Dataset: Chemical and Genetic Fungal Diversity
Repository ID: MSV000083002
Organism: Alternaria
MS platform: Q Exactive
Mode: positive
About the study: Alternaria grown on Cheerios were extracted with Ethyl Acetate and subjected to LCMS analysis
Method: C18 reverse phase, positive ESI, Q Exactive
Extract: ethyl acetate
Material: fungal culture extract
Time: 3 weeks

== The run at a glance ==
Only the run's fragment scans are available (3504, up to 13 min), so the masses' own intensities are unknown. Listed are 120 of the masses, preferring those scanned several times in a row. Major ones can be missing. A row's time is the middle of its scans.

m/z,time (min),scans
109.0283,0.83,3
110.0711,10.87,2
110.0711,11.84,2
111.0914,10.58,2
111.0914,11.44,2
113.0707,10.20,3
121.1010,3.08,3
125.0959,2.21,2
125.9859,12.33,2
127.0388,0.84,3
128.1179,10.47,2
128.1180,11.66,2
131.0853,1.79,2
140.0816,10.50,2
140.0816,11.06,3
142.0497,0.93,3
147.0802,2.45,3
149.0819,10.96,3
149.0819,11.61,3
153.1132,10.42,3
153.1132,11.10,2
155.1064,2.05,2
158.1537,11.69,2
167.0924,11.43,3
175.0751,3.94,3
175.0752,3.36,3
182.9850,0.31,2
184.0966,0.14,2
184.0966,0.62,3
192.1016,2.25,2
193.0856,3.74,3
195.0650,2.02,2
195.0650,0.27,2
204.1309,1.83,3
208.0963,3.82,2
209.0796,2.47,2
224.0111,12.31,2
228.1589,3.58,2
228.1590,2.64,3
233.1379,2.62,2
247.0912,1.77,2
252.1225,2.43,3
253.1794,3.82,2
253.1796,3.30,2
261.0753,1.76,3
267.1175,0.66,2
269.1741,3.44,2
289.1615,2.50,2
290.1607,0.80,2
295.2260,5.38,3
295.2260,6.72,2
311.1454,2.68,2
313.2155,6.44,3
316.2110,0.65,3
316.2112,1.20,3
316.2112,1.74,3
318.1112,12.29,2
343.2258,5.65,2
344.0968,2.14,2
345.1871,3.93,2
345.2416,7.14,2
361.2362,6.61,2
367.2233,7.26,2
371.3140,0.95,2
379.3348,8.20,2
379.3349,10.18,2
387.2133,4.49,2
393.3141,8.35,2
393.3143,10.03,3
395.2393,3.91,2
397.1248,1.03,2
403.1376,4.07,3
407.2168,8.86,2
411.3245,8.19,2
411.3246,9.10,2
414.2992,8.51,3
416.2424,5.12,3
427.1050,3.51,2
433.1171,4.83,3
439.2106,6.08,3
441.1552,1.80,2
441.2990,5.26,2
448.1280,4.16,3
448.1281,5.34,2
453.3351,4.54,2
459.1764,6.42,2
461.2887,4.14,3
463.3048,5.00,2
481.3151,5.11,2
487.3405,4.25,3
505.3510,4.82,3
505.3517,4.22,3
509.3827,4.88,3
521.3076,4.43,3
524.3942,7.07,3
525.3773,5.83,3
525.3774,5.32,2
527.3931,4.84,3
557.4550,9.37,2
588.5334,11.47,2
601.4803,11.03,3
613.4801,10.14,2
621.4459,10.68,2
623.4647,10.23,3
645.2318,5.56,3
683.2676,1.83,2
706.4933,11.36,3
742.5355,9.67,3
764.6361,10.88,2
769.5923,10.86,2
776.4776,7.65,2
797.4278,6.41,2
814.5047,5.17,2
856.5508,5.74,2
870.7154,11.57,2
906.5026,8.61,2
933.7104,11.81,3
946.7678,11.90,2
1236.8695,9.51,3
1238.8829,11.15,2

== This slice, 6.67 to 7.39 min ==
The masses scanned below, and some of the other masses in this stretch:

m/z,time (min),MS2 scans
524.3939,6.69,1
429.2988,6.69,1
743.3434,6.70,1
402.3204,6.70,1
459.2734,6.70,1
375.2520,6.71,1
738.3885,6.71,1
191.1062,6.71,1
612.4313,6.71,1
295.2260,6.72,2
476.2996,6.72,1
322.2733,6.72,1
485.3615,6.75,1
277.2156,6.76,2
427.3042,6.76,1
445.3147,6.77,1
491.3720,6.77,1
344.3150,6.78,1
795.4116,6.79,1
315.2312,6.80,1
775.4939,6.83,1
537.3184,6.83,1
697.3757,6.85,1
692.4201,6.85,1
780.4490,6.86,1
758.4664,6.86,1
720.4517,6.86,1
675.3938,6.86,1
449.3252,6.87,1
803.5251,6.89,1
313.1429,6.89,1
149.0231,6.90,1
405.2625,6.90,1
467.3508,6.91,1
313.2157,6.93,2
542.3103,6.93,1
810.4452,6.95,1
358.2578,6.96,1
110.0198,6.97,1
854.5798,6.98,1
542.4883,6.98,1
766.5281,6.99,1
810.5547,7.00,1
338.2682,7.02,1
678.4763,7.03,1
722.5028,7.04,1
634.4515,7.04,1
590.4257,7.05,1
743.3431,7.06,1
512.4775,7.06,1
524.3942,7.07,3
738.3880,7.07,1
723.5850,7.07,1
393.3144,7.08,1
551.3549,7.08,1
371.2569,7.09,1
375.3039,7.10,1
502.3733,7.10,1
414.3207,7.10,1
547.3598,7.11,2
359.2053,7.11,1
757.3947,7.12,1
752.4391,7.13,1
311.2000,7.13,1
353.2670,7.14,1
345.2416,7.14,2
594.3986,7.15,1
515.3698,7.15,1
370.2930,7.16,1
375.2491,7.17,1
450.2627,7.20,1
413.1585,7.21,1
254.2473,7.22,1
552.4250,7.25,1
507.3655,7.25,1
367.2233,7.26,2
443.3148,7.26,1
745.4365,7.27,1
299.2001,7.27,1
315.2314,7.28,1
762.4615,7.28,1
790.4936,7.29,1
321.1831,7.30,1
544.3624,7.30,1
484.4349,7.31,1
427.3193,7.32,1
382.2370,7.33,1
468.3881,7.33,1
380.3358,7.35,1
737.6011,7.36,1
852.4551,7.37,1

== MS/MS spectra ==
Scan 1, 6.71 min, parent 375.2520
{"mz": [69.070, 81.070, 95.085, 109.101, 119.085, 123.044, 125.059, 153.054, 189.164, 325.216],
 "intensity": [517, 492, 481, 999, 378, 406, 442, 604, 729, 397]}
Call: Likely formula C23H34O4 ([M+H]+, ion C23H35O4+). Confidence 0.79. Likely class: Prenol lipids.
Peak assignments:
  m/z 325.216 C22H29O2+
  m/z 189.164 C14H21+
  m/z 153.054 C8H9O3+
  m/z 125.059 C7H9O2+
  m/z 123.044 C7H7O2+
  m/z 119.085 C9H11+
  m/z 109.101 C8H13+
  m/z 95.085 C7H11+
  m/z 81.070 C6H9+
  m/z 69.070 C5H9+

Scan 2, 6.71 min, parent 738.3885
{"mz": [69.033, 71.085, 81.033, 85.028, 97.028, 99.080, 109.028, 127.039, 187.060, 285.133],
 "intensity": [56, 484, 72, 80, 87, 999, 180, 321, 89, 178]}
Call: Likely formula C34H56O16 ([M+NH4]+, ion C34H60NO16+). Confidence 0.99.
Peak assignments:
  m/z 285.133 C14H21O6+
  m/z 187.060 C8H11O5+
  m/z 127.039 C6H7O3+
  m/z 109.028 C6H5O2+
  m/z 99.080 C6H11O+
  m/z 97.028 C5H5O2+
  m/z 85.028 C4H5O2+
  m/z 81.033 C5H5O+
  m/z 71.085 C5H11+
  m/z 69.033 C4H5O+

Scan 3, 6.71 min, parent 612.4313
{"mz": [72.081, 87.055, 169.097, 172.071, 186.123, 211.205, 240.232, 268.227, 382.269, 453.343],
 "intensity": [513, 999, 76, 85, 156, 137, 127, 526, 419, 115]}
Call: By mass alone: 172.071 C6H10N3O3+, 169.097 C8H13N2O2+, 87.055 C3H7N2O+, 72.081 C4H10N+. Ranked ion formulas (unconfirmed): C31H58N5O7+ 0.40. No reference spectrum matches.

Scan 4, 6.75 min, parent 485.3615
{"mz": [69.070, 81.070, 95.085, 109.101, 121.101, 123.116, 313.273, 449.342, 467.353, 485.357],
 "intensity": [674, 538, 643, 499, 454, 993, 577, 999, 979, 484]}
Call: Ion formula C31H49O4+; adduct and structure open. Confidence 0.99.
Peak assignments:
  m/z 485.357 precursor
  m/z 449.342 C31H45O2+ (loss of 2 H2O)
  m/z 313.273 C19H37O3+
  m/z 123.116 C9H15+
  m/z 109.101 C8H13+
  m/z 95.085 C7H11+
  m/z 81.070 C6H9+
  m/z 69.070 C5H9+

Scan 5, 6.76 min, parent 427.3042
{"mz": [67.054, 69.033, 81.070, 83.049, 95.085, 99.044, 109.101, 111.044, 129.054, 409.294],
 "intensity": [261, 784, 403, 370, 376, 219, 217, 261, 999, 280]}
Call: Likely formula C24H42O6 ([M+H]+, ion C24H43O6+). Confidence 0.86.
Candidates for C24H42O6 [M+H]+, with the chance of each:
  20% CCCCCC=CCC=CCCCCCCCC(=O)OCC(O)C1OCC(O)C1O
  4% CCCCCC=CCC=CCCCCCCCC(=O)OC(CO)C1OCC(O)C1O
  4% CCCCCCC(O)CC=CCCCCCCCC(=O)OC1COC2C(O)COC12
  72% something else
Peak assignments:
  m/z 409.294 C24H41O5+ (loss of H2O)
  m/z 129.054 C6H9O3+
  m/z 111.044 C6H7O2+
  m/z 109.101 C8H13+
  m/z 99.044 C5H7O2+
  m/z 95.085 C7H11+
  m/z 83.049 C5H7O+
  m/z 81.070 C6H9+
  m/z 69.033 C4H5O+
  m/z 67.054 C5H7+

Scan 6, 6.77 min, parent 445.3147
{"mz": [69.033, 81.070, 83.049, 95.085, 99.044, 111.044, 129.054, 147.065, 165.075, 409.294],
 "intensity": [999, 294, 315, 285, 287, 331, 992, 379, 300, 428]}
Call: A weak lead: FA 18:2 ester of mannitol, C24H44O7, [M+H]+. Confidence 0.51.
Peak assignments:
  m/z 409.294 C24H41O5+ (loss of 2 H2O)
  m/z 165.075 C6H13O5+
  m/z 147.065 C6H11O4+
  m/z 129.054 C6H9O3+
  m/z 111.044 C6H7O2+
  m/z 99.044 C5H7O2+
  m/z 95.085 C7H11+
  m/z 83.049 C5H7O+
  m/z 81.070 C6H9+
  m/z 69.033 C4H5O+

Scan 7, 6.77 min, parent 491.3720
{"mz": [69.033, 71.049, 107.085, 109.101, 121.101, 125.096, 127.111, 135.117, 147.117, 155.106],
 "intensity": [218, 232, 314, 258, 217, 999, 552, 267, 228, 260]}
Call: Ion formula C30H51O5+; adduct and structure open. Confidence 1.00. Likely class: Prenol lipids.
Peak assignments:
  m/z 155.106 C9H15O2+
  m/z 147.117 C11H15+
  m/z 135.117 C10H15+
  m/z 127.111 C8H15O+
  m/z 125.096 C8H13O+
  m/z 109.101 C8H13+
  m/z 107.085 C8H11+
  m/z 71.049 C4H7O+
  m/z 69.033 C4H5O+

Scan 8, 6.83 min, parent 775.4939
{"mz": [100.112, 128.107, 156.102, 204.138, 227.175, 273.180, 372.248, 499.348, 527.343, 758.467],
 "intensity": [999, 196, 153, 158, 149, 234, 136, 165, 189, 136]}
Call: Likely formula C40H63N5O9 ([M+NH4]+, ion C40H67N6O9+). Confidence 0.97.
Peak assignments:
  m/z 758.467 C40H64N5O9+ (loss of NH3)
  m/z 527.343 C26H47N4O7+
  m/z 499.348 C25H47N4O6+
  m/z 372.248 C18H34N3O5+
  m/z 273.180 C13H25N2O4+
  m/z 227.175 C12H23N2O2+
  m/z 204.138 C13H18NO+
  m/z 156.102 C8H14NO2+
  m/z 128.107 C7H14NO+
  m/z 100.112 C6H14N+

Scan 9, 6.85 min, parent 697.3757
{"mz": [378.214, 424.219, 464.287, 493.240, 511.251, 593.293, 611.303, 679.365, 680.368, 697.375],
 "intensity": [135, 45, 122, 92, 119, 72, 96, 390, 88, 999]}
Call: Likely formula C35H54N4O9 ([M+Na]+, ion C35H54N4NaO9+). Another ion of the same compound would help confirm this. Confidence 0.86.
Peak assignments:
  m/z 697.375 precursor
  m/z 679.365 C35H52N4NaO8+ (loss of H2O)
  m/z 611.303 C30H44N4NaO8+ (loss of C5H10O)
  m/z 593.293 C30H42N4NaO7+
  m/z 511.251 C25H36N4NaO6+
  m/z 464.287 C26H39N3NaO3+
  m/z 424.219 C22H31N3NaO4+
  m/z 378.214 C21H29N3NaO2+

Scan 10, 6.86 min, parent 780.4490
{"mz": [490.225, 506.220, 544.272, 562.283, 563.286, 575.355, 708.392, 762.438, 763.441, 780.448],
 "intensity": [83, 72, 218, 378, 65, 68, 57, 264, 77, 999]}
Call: Comes out with scan 8, and the two masses fit one molecule, C40H63N5O9, as [M+NH4]+ there and [M+Na]+ here. That would make the ion C40H63N5NaO9+.
Peak assignments:
  m/z 780.448 precursor
  m/z 762.438 C40H61N5NaO8+ (loss of H2O)
  m/z 708.392 C36H55N5NaO8+ (loss of C4H8O)
  m/z 562.283 C25H41N5NaO8+
  m/z 544.272 C25H39N5NaO7+
  m/z 506.220 C21H33N5NaO8+
  m/z 490.225 C21H33N5NaO7+

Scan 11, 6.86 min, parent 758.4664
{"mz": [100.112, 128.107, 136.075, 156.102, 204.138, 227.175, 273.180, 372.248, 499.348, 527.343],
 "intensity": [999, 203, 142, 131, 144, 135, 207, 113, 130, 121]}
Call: Comes out with scan 8, and the two masses fit one molecule, C40H63N5O9, as [M+NH4]+ there and [M+H]+ here. Without that clue: By mass alone: 156.102 C8H14NO2+, 136.075 C8H10NO+, 128.107 C7H14NO+, 100.112 C6H14N+. No formula scored well. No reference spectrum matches.

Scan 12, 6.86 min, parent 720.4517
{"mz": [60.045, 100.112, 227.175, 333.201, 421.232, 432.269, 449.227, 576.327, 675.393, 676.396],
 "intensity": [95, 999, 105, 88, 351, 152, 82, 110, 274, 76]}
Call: Neutral losses: C2H7N to 675.393. By mass alone: 100.112 C6H14N+, 60.045 C2H6NO+. No formula scored well. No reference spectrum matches.

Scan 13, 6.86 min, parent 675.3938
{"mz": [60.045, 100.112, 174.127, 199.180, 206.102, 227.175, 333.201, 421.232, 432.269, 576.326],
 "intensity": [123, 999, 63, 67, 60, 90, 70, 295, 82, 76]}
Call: Appears at about the same time as scan 9, and together they fit one molecule, C35H54N4O9, as [M+Na]+ there and [M+H]+ here. The ion is then C35H55N4O9+.
Peak assignments:
  m/z 576.326 C30H46N3O8+ (loss of C5H9NO)
  m/z 432.269 C20H38N3O7+
  m/z 421.232 C22H33N2O6+
  m/z 333.201 C15H29N2O6+
  m/z 227.175 C12H23N2O2+
  m/z 206.102 C8H16NO5+
  m/z 199.180 C11H23N2O+
  m/z 174.127 C12H16N+
  m/z 100.112 C6H14N+
  m/z 60.045 C2H6NO+

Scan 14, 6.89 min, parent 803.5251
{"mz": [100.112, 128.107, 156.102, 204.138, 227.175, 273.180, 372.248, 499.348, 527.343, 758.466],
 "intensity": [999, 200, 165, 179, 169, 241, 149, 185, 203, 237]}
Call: Neutral losses: C2H7N to 758.466. By mass alone: 156.102 C8H14NO2+, 128.107 C7H14NO+, 100.112 C6H14N+. No formula scored well. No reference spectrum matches.

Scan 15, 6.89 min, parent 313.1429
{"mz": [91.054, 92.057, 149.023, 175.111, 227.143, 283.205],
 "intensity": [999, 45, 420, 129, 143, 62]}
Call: [M+H]+ of C19H20O4: Benzyl butyl phthalate, CCCCOC(=O)c1ccccc1C(=O)OCc1ccccc1, or an isomer much like it. Confidence 0.91.
Peak assignments:
  m/z 227.143 C16H19O+ (loss of C3H2O3)
  m/z 175.111 C12H15O+
  m/z 149.023 C8H5O3+
  m/z 91.054 C7H7+

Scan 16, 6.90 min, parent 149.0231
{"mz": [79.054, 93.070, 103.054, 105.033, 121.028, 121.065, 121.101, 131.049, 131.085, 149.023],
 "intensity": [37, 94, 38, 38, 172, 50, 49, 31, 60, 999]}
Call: Ion formula C8H5O3+; adduct and structure open. May be an in-source fragment.

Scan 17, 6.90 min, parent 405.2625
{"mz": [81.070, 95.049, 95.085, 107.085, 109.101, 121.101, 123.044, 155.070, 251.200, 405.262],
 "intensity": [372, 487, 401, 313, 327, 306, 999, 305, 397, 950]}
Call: Likely formula C24H36O5 ([M+H]+, ion C24H37O5+). Confidence 0.80. Likely class: Prenol lipids.
Peak assignments:
  m/z 405.262 precursor
  m/z 251.200 C16H27O2+
  m/z 155.070 C8H11O3+
  m/z 123.044 C7H7O2+
  m/z 109.101 C8H13+
  m/z 107.085 C8H11+
  m/z 95.085 C7H11+
  m/z 95.049 C6H7O+
  m/z 81.070 C6H9+

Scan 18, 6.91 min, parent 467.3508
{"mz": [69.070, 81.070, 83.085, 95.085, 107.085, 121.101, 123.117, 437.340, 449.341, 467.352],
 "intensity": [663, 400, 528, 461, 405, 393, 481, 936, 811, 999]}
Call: Ion formula C31H47O3+; adduct and structure open. Confidence 0.95.
Peak assignments:
  m/z 467.352 precursor
  m/z 449.341 C31H45O2+ (loss of H2O)
  m/z 437.340 C30H45O2+ (loss of CH2O)
  m/z 123.117 C9H15+
  m/z 107.085 C8H11+
  m/z 95.085 C7H11+
  m/z 83.085 C6H11+
  m/z 81.070 C6H9+
  m/z 69.070 C5H9+

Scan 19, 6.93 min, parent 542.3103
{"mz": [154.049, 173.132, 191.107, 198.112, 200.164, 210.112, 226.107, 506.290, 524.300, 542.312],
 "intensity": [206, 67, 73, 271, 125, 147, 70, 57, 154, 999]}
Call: Best ion formula, uncertain: C31H44NO7+. Confidence 0.88.
Peak assignments:
  m/z 542.312 precursor
  m/z 524.300 C31H42NO6+ (loss of H2O)
  m/z 506.290 C31H40NO5+ (loss of 2 H2O)
  m/z 226.107 C11H16NO4+
  m/z 210.112 C11H16NO3+
  m/z 200.164 C11H22NO2+
  m/z 198.112 C10H16NO3+
  m/z 191.107 C12H15O2+
  m/z 173.132 C13H17+
  m/z 154.049 C7H8NO3+

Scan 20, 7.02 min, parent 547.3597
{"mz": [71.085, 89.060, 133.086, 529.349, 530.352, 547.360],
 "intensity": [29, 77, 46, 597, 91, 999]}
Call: Best ion formula, uncertain: C30H52NaO7+. Confidence 0.51.
Peak assignments:
  m/z 547.360 precursor
  m/z 529.349 C30H50NaO6+ (loss of H2O)
  m/z 71.085 C5H11+

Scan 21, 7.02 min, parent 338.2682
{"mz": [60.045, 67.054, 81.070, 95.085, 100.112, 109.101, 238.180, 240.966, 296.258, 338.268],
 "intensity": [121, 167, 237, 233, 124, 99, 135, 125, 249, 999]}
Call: Ion formula C20H36NO3+; adduct and structure open. Confidence 1.00.
Peak assignments:
  m/z 338.268 precursor
  m/z 296.258 C18H34NO2+ (loss of C2H2O)
  m/z 238.180 C14H24NO2+
  m/z 109.101 C8H13+
  m/z 100.112 C6H14N+
  m/z 95.085 C7H11+
  m/z 81.070 C6H9+
  m/z 67.054 C5H7+
  m/z 60.045 C2H6NO+

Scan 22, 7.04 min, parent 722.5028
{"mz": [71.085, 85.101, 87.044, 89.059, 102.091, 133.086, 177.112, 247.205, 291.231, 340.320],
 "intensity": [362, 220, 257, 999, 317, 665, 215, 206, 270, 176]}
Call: Ion formula C37H72NO12+; adduct and structure open. Confidence 0.98.
Peak assignments:
  m/z 340.320 C21H42NO2+
  m/z 291.231 C19H31O2+
  m/z 247.205 C17H27O+
  m/z 177.112 C8H17O4+
  m/z 133.086 C6H13O3+
  m/z 89.059 C4H9O2+
  m/z 87.044 C4H7O2+
  m/z 85.101 C6H13+
  m/z 71.085 C5H11+

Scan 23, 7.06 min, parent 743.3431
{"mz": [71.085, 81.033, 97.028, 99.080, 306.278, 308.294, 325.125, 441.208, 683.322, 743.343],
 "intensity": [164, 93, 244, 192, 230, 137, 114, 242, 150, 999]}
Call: Likely formula C34H56O16 ([M+Na]+, ion C34H56NaO16+). Confidence 0.95.
Peak assignments:
  m/z 743.343 precursor
  m/z 683.322 C32H52NaO14+ (loss of C2H4O2)
  m/z 441.208 C20H34NaO9+
  m/z 325.125 C14H22NaO7+
  m/z 99.080 C6H11O+
  m/z 97.028 C5H5O2+
  m/z 81.033 C5H5O+
  m/z 71.085 C5H11+

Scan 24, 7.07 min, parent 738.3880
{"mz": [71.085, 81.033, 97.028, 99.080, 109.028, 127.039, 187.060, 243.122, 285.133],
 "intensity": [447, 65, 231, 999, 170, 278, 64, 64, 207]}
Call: Elutes with scan 23, and the two masses fit one molecule, C34H56O16, as [M+Na]+ there and [M+NH4]+ here. So this ion is probably C34H60NO16+.
Peak assignments:
  m/z 285.133 C14H21O6+
  m/z 243.122 C12H19O5+
  m/z 187.060 C8H11O5+
  m/z 127.039 C6H7O3+
  m/z 109.028 C6H5O2+
  m/z 99.080 C6H11O+
  m/z 97.028 C5H5O2+
  m/z 81.033 C5H5O+
  m/z 71.085 C5H11+

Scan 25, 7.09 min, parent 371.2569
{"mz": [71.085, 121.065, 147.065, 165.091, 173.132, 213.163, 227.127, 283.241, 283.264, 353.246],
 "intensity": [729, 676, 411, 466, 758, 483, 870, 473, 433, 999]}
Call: Best ion formula, uncertain: C24H35O3+. A better scan would help confirm this. Confidence 0.87.
Peak assignments:
  m/z 353.246 C24H33O2+ (loss of H2O)
  m/z 283.241 C21H31+ (loss of C3H4O3)
  m/z 213.163 C16H21+
  m/z 173.132 C13H17+
  m/z 165.091 C10H13O2+
  m/z 121.065 C8H9O+
  m/z 71.085 C5H11+

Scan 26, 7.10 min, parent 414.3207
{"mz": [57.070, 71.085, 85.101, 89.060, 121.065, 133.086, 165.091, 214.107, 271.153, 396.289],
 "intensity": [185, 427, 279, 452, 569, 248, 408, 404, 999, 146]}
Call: Ion formula C23H44NO5+; adduct and structure open. Confidence 0.99.
Peak assignments:
  m/z 271.153 C14H23O5+
  m/z 214.107 C10H16NO4+
  m/z 165.091 C10H13O2+
  m/z 121.065 C8H9O+
  m/z 85.101 C6H13+
  m/z 71.085 C5H11+
  m/z 57.070 C4H9+

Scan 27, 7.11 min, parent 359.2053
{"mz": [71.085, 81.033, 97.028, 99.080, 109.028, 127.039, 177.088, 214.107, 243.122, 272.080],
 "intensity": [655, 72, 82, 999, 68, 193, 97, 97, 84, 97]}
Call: Ion formula C18H31O7+; adduct and structure open. A better scan would help confirm this. Confidence 0.96.
Peak assignments:
  m/z 243.122 C12H19O5+
  m/z 127.039 C6H7O3+
  m/z 109.028 C6H5O2+
  m/z 99.080 C6H11O+
  m/z 97.028 C5H5O2+
  m/z 81.033 C5H5O+
  m/z 71.085 C5H11+

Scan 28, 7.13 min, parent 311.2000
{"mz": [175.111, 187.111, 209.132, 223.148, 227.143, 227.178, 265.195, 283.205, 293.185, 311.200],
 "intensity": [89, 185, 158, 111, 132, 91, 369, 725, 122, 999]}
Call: Ion formula C21H27O2+; adduct and structure open. Confidence 1.00.
Peak assignments:
  m/z 311.200 precursor
  m/z 283.205 C20H27O+ (loss of CO)
  m/z 265.195 C20H25+ (loss of CH2O2)
  m/z 227.178 C17H23+ (loss of C4H4O2)
  m/z 227.143 C16H19O+ (loss of C5H8O)
  m/z 223.148 C17H19+ (loss of C4H8O2)
  m/z 209.132 C16H17+
  m/z 187.111 C13H15O+
  m/z 175.111 C12H15O+

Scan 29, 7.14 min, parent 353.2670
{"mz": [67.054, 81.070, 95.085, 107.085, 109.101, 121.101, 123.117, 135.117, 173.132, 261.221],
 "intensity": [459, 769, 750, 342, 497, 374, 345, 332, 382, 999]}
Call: Lipid MG 18:3 (C21H36O4, [M+H]+); chains and positions are not fixed. Confidence 0.92.
Peak assignments:
  m/z 261.221 C18H29O+ (loss of C3H8O3)
  m/z 173.132 C13H17+
  m/z 135.117 C10H15+
  m/z 123.117 C9H15+
  m/z 109.101 C8H13+
  m/z 107.085 C8H11+
  m/z 95.085 C7H11+
  m/z 81.070 C6H9+
  m/z 67.054 C5H7+

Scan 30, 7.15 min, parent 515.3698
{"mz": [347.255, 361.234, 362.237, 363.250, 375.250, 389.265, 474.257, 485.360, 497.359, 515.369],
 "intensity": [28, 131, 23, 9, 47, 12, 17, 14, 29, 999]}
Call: Likely formula C30H52O5 ([M+Na]+, ion C30H52NaO5+). Confidence 0.77. Likely class: Prenol lipids.
Candidates for C30H52O5 [M+Na]+, with the chance of each:
  12% Teurilene, CC(C)=CCCC(C)(O)C1CCC(C)(C2CCC(C3(C)CCC(C(C)(O)CCC=C(C)C)O3)O2)O1
  4% CC(C)=CCCC(C)=CCCC(C)(O)C1CCC(C2(C)CCC(C3(C)CCC(C(C)(C)O)O3)O2)O1
  84% something else
Peak assignments:
  m/z 515.369 precursor
  m/z 497.359 C30H50NaO4+ (loss of H2O)
  m/z 485.360 C29H50NaO4+ (loss of CH2O)
  m/z 389.265 C22H38NaO4+
  m/z 375.250 C21H36NaO4+
  m/z 363.250 C20H36NaO4+
  m/z 361.234 C20H34NaO4+
  m/z 347.255 C20H36NaO3+

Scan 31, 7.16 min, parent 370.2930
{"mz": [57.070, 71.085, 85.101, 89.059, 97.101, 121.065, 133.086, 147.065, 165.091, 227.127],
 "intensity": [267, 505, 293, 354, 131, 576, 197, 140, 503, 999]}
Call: Elutes with scan 29, and together they fit one molecule, C21H36O4, as [M+H]+ there and [M+NH4]+ here. That would make the ion C21H40NO4+.
Peak assignments:
  m/z 227.127 C12H19O4+
  m/z 165.091 C10H13O2+
  m/z 147.065 C6H11O4+
  m/z 121.065 C8H9O+
  m/z 97.101 C7H13+
  m/z 85.101 C6H13+
  m/z 71.085 C5H11+
  m/z 57.070 C4H9+

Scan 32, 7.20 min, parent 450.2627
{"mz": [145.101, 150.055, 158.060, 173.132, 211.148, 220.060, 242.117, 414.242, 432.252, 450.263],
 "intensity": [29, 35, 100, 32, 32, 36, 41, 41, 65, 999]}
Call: Best ion formula, uncertain: C28H36NO4+. Confidence 0.81.
Peak assignments:
  m/z 450.263 precursor
  m/z 432.252 C28H34NO3+ (loss of H2O)
  m/z 414.242 C28H32NO2+ (loss of 2 H2O)
  m/z 242.117 C15H16NO2+
  m/z 220.060 C11H10NO4+
  m/z 211.148 C16H19+
  m/z 173.132 C13H17+
  m/z 158.060 C10H8NO+
  m/z 150.055 C8H8NO2+
  m/z 145.101 C11H13+

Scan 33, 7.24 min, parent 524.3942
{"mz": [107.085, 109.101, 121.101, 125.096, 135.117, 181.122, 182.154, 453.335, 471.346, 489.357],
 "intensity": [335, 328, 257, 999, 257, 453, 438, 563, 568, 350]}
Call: Ion formula C30H54NO6+; adduct and structure open. Confidence 0.94.
Peak assignments:
  m/z 489.357 C30H49O5+ (loss of H2O + NH3)
  m/z 471.346 C30H47O4+ (loss of 2 H2O + NH3)
  m/z 453.335 C30H45O3+
  m/z 182.154 C11H20NO+
  m/z 181.122 C11H17O2+
  m/z 135.117 C10H15+
  m/z 125.096 C8H13O+
  m/z 109.101 C8H13+
  m/z 107.085 C8H11+

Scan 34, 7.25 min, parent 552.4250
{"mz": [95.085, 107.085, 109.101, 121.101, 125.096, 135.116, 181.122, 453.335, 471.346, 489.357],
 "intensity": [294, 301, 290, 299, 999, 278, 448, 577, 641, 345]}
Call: Likely formula C32H54O6 ([M+NH4]+, ion C32H58NO6+). Confidence 0.97.
Peak assignments:
  m/z 489.357 C30H49O5+
  m/z 471.346 C30H47O4+
  m/z 453.335 C30H45O3+
  m/z 181.122 C11H17O2+
  m/z 135.116 C10H15+
  m/z 125.096 C8H13O+
  m/z 109.101 C8H13+
  m/z 107.085 C8H11+
  m/z 95.085 C7H11+

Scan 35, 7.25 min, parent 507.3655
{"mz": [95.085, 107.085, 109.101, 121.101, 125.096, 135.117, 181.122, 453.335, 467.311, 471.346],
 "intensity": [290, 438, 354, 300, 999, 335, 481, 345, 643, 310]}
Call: Likely formula C30H50O6 ([M+H]+, ion C30H51O6+). Confidence 0.73.
Peak assignments:
  m/z 471.346 C30H47O4+ (loss of 2 H2O)
  m/z 453.335 C30H45O3+ (loss of 3 H2O)
  m/z 181.122 C11H17O2+
  m/z 135.117 C10H15+
  m/z 125.096 C8H13O+
  m/z 109.101 C8H13+
  m/z 107.085 C8H11+
  m/z 95.085 C7H11+

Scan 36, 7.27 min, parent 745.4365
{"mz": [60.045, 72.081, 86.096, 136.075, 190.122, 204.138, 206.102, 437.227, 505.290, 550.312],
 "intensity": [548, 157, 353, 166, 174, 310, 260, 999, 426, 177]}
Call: Likely formula C39H60N4O10 ([M+H]+, ion C39H61N4O10+). Confidence 0.93.
Peak assignments:
  m/z 550.312 C28H44N3O8+
  m/z 505.290 C27H41N2O7+
  m/z 437.227 C22H33N2O7+
  m/z 206.102 C8H16NO5+
  m/z 204.138 C13H18NO+
  m/z 190.122 C12H16NO+
  m/z 136.075 C8H10NO+
  m/z 86.096 C5H12N+
  m/z 72.081 C4H10N+
  m/z 60.045 C2H6NO+

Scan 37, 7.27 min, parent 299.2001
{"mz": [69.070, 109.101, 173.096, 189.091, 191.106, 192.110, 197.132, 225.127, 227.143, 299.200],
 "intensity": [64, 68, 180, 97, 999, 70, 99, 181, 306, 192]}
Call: Ion formula C20H27O2+; adduct and structure open. Confidence 0.99.
Peak assignments:
  m/z 299.200 precursor
  m/z 227.143 C16H19O+ (loss of C4H8O)
  m/z 225.127 C16H17O+ (loss of C4H10O)
  m/z 197.132 C15H17+
  m/z 191.106 C12H15O2+
  m/z 189.091 C12H13O2+
  m/z 173.096 C12H13O+
  m/z 109.101 C8H13+
  m/z 69.070 C5H9+

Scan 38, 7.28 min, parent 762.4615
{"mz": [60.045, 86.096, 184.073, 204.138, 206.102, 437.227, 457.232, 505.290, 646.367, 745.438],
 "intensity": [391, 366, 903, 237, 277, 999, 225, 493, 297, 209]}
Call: Elutes with scan 36, and together they fit one molecule, C39H60N4O10, as [M+H]+ there and [M+NH4]+ here. Going by this scan only: By mass alone: 86.096 C5H12N+, 60.045 C2H6NO+. No formula scored well. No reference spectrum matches.

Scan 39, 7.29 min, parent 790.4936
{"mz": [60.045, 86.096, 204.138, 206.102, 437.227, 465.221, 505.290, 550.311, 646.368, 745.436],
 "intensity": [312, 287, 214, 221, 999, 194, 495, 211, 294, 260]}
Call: Neutral losses: C2H7N to 745.436. By mass alone: 86.096 C5H12N+, 60.045 C2H6NO+. No formula scored well. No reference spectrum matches.

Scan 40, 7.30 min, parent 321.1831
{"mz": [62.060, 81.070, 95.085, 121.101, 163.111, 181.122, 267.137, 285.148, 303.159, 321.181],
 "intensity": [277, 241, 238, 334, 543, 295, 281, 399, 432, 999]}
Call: Best ion formula, uncertain: C20H26NaO2+. Another ion of the same compound would help confirm this. Confidence 0.53.
Peak assignments:
  m/z 321.181 precursor
  m/z 181.122 C11H17O2+
  m/z 163.111 C11H15O+
  m/z 95.085 C7H11+
  m/z 81.070 C6H9+

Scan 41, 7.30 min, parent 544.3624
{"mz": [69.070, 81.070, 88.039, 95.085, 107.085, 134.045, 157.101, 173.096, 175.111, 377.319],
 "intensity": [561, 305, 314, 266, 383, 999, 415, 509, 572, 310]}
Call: Ion formula C32H50NO6+; adduct and structure open. Confidence 0.91.
Peak assignments:
  m/z 377.319 C28H41+
  m/z 175.111 C12H15O+
  m/z 173.096 C12H13O+
  m/z 157.101 C12H13+
  m/z 134.045 C4H8NO4+
  m/z 107.085 C8H11+
  m/z 95.085 C7H11+
  m/z 88.039 C3H6NO2+
  m/z 81.070 C6H9+
  m/z 69.070 C5H9+

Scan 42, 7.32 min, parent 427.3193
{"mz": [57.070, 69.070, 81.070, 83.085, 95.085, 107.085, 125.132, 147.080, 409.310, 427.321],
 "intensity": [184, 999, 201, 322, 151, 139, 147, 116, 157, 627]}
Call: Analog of Ergosterol peroxide (CC(C)C(C)C=CC(C)C1CCC2C1(C)CCC1C23C=CC2(CC(O)CCC12C)OO3); mass difference -2.0157, -H2. So [M+H]+ of C28H42O3. The link is tentative.
Peak assignments:
  m/z 427.321 precursor
  m/z 409.310 C28H41O2+ (loss of H2O)
  m/z 147.080 C10H11O+
  m/z 107.085 C8H11+
  m/z 95.085 C7H11+
  m/z 83.085 C6H11+
  m/z 81.070 C6H9+
  m/z 69.070 C5H9+
  m/z 57.070 C4H9+

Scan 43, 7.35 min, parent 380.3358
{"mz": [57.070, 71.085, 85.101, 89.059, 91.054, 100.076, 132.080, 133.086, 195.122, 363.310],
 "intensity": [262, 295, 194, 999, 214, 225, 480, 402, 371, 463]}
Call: Ion formula C20H46NO5+; adduct and structure open. Confidence 1.00.
Peak assignments:
  m/z 363.310 C20H43O5+ (loss of NH3)
  m/z 195.122 C8H19O5+
  m/z 91.054 C7H7+
  m/z 85.101 C6H13+
  m/z 71.085 C5H11+
  m/z 57.070 C4H9+

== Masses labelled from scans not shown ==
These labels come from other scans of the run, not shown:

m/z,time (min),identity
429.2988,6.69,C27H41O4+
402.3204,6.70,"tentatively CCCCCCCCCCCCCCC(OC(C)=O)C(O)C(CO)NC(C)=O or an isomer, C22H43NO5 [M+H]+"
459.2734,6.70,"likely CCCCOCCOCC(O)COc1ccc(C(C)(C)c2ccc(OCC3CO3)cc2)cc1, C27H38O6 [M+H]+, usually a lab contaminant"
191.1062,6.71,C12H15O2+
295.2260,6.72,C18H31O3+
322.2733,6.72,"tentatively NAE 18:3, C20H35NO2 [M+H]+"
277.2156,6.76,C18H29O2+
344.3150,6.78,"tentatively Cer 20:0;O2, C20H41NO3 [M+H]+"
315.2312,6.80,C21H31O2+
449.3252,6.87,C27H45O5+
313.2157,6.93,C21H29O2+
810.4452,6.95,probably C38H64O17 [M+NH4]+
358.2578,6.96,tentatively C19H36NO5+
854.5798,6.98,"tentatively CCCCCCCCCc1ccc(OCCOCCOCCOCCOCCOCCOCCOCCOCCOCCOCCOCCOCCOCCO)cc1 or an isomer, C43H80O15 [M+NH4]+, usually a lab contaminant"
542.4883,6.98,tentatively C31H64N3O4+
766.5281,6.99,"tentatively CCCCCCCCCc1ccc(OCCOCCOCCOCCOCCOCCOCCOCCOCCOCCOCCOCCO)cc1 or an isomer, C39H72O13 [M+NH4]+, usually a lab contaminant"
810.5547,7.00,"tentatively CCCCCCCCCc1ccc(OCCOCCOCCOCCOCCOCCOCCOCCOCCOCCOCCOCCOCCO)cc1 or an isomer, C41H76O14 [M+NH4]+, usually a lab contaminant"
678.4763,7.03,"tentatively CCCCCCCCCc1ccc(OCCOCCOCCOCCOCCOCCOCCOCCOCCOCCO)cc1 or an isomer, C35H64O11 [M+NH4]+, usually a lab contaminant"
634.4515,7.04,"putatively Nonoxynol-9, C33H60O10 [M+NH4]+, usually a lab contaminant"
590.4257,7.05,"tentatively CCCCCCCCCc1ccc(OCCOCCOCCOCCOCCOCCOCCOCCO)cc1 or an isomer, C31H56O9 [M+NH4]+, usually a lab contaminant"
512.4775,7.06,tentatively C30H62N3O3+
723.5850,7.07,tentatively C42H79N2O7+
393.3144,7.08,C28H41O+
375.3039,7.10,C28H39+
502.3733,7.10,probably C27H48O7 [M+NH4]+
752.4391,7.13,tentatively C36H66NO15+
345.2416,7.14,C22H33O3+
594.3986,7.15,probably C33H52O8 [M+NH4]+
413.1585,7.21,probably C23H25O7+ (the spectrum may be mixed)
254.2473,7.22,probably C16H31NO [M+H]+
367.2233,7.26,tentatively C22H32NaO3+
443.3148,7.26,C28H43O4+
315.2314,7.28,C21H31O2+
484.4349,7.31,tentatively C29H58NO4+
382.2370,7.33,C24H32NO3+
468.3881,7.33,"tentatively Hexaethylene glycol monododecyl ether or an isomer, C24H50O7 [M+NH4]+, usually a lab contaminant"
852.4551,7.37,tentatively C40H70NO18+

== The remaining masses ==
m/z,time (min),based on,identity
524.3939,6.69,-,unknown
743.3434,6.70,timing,probably [M+Na]+ of the molecule that gives 738.3885 (C34H56O16)
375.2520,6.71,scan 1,probably C23H34O4 [M+H]+
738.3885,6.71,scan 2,probably C34H56O16 [M+NH4]+
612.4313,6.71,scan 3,unknown
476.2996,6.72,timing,"probably [M+NH4]+ of the molecule that gives 459.2734 (C27H38O6), usually a lab contaminant"
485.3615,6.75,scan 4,C31H49O4+
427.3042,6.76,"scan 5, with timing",probably [M+H-H2O]+ of the molecule that gives 445.3147 (tentatively FA 18:2 ester of mannitol)
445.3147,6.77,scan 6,"tentatively FA 18:2 ester of mannitol, C24H44O7 [M+H]+"
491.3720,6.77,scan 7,C30H51O5+
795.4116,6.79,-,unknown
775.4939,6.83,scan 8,probably C40H63N5O9 [M+NH4]+
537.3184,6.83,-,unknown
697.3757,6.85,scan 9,probably C35H54N4O9 [M+Na]+
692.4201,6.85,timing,probably [M+NH4]+ of the molecule that gives 697.3757 (C35H54N4O9)
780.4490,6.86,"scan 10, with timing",probably [M+Na]+ of the molecule that gives 775.4939 (C40H63N5O9)
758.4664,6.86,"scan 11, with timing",probably [M+H]+ of the molecule that gives 775.4939 (C40H63N5O9)
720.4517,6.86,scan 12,unknown
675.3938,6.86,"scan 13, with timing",probably [M+H]+ of the molecule that gives 697.3757 (C35H54N4O9)
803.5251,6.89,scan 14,unknown
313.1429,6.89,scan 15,"Benzyl butyl phthalate or an isomer, C19H20O4 [M+H]+, usually a lab contaminant"
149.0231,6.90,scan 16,probably C8H5O3+
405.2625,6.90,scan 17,probably C24H36O5 [M+H]+
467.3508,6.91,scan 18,C31H47O3+
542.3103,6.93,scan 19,tentatively C31H44NO7+
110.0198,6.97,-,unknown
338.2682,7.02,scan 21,C20H36NO3+
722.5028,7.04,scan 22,C37H72NO12+
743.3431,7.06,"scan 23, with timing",probably [M+Na]+ of the molecule that gives 738.3880 (C34H56O16)
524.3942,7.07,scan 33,C30H54NO6+
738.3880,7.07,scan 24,probably C34H56O16 [M+NH4]+
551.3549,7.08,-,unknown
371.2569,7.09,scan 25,tentatively C24H35O3+
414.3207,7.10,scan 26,C23H44NO5+
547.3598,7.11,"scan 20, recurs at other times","tentatively C30H52NaO7+ (perhaps background, or a peak's tail)"
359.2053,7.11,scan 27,probably C18H31O7+
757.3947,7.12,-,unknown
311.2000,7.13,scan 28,C21H27O2+
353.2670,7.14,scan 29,"MG 18:3, C21H36O4 [M+H]+"
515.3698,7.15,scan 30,probably C30H52O5 [M+Na]+
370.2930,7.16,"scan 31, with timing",probably [M+NH4]+ of the molecule that gives 353.2670 (MG 18:3)
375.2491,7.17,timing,probably [M+Na]+ of the molecule that gives 353.2670 (MG 18:3)
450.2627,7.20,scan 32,tentatively C28H36NO4+
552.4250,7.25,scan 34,probably C32H54O6 [M+NH4]+
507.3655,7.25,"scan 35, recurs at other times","probably C30H50O6 [M+H]+ (perhaps background, or a peak's tail)"
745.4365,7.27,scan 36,probably C39H60N4O10 [M+H]+
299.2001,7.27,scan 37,C20H27O2+
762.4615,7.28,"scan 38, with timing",probably [M+NH4]+ of the molecule that gives 745.4365 (C39H60N4O10)
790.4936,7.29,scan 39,unknown
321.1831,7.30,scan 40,tentatively C20H26NaO2+
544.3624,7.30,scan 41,C32H50NO6+
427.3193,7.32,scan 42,probably C28H42O3 [M+H]+
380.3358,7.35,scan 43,C20H46NO5+
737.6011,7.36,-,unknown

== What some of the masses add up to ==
- At 6.70 min, 2 masses probably come from one molecule, likely CCCCOCCOCC(O)COc1ccc(C(C)(C)c2ccc(OCC3CO3)cc2)cc1 (C27H38O6), usually a lab contaminant: 459.2734 [M+H]+ and 476.2996 [M+NH4]+.
- At 6.71 min, 2 masses probably come from one molecule, C34H56O16: 738.3885 [M+NH4]+ and 743.3434 [M+Na]+.
- At 6.77 min, 2 masses probably come from one molecule, tentatively FA 18:2 ester of mannitol (C24H44O7): 445.3147 [M+H]+ and 427.3042 [M+H-H2O]+.
- At 6.83 min, 3 masses probably come from one molecule, C40H63N5O9: 775.4939 [M+NH4]+, 758.4664 [M+H]+ and 780.4490 [M+Na]+.
- At 6.85 min, 3 masses probably come from one molecule, C35H54N4O9: 697.3757 [M+Na]+, 675.3938 [M+H]+ and 692.4201 [M+NH4]+.
- At 7.07 min, 2 masses probably come from one molecule, C34H56O16: 738.3880 [M+NH4]+ and 743.3431 [M+Na]+.
- At 7.14 min, 3 masses probably come from one molecule, MG 18:3 (C21H36O4): 353.2670 [M+H]+, 375.2491 [M+Na]+ and 370.2930 [M+NH4]+.
- At 7.27 min, 2 masses probably come from one molecule, C39H60N4O10: 745.4365 [M+H]+ and 762.4615 [M+NH4]+.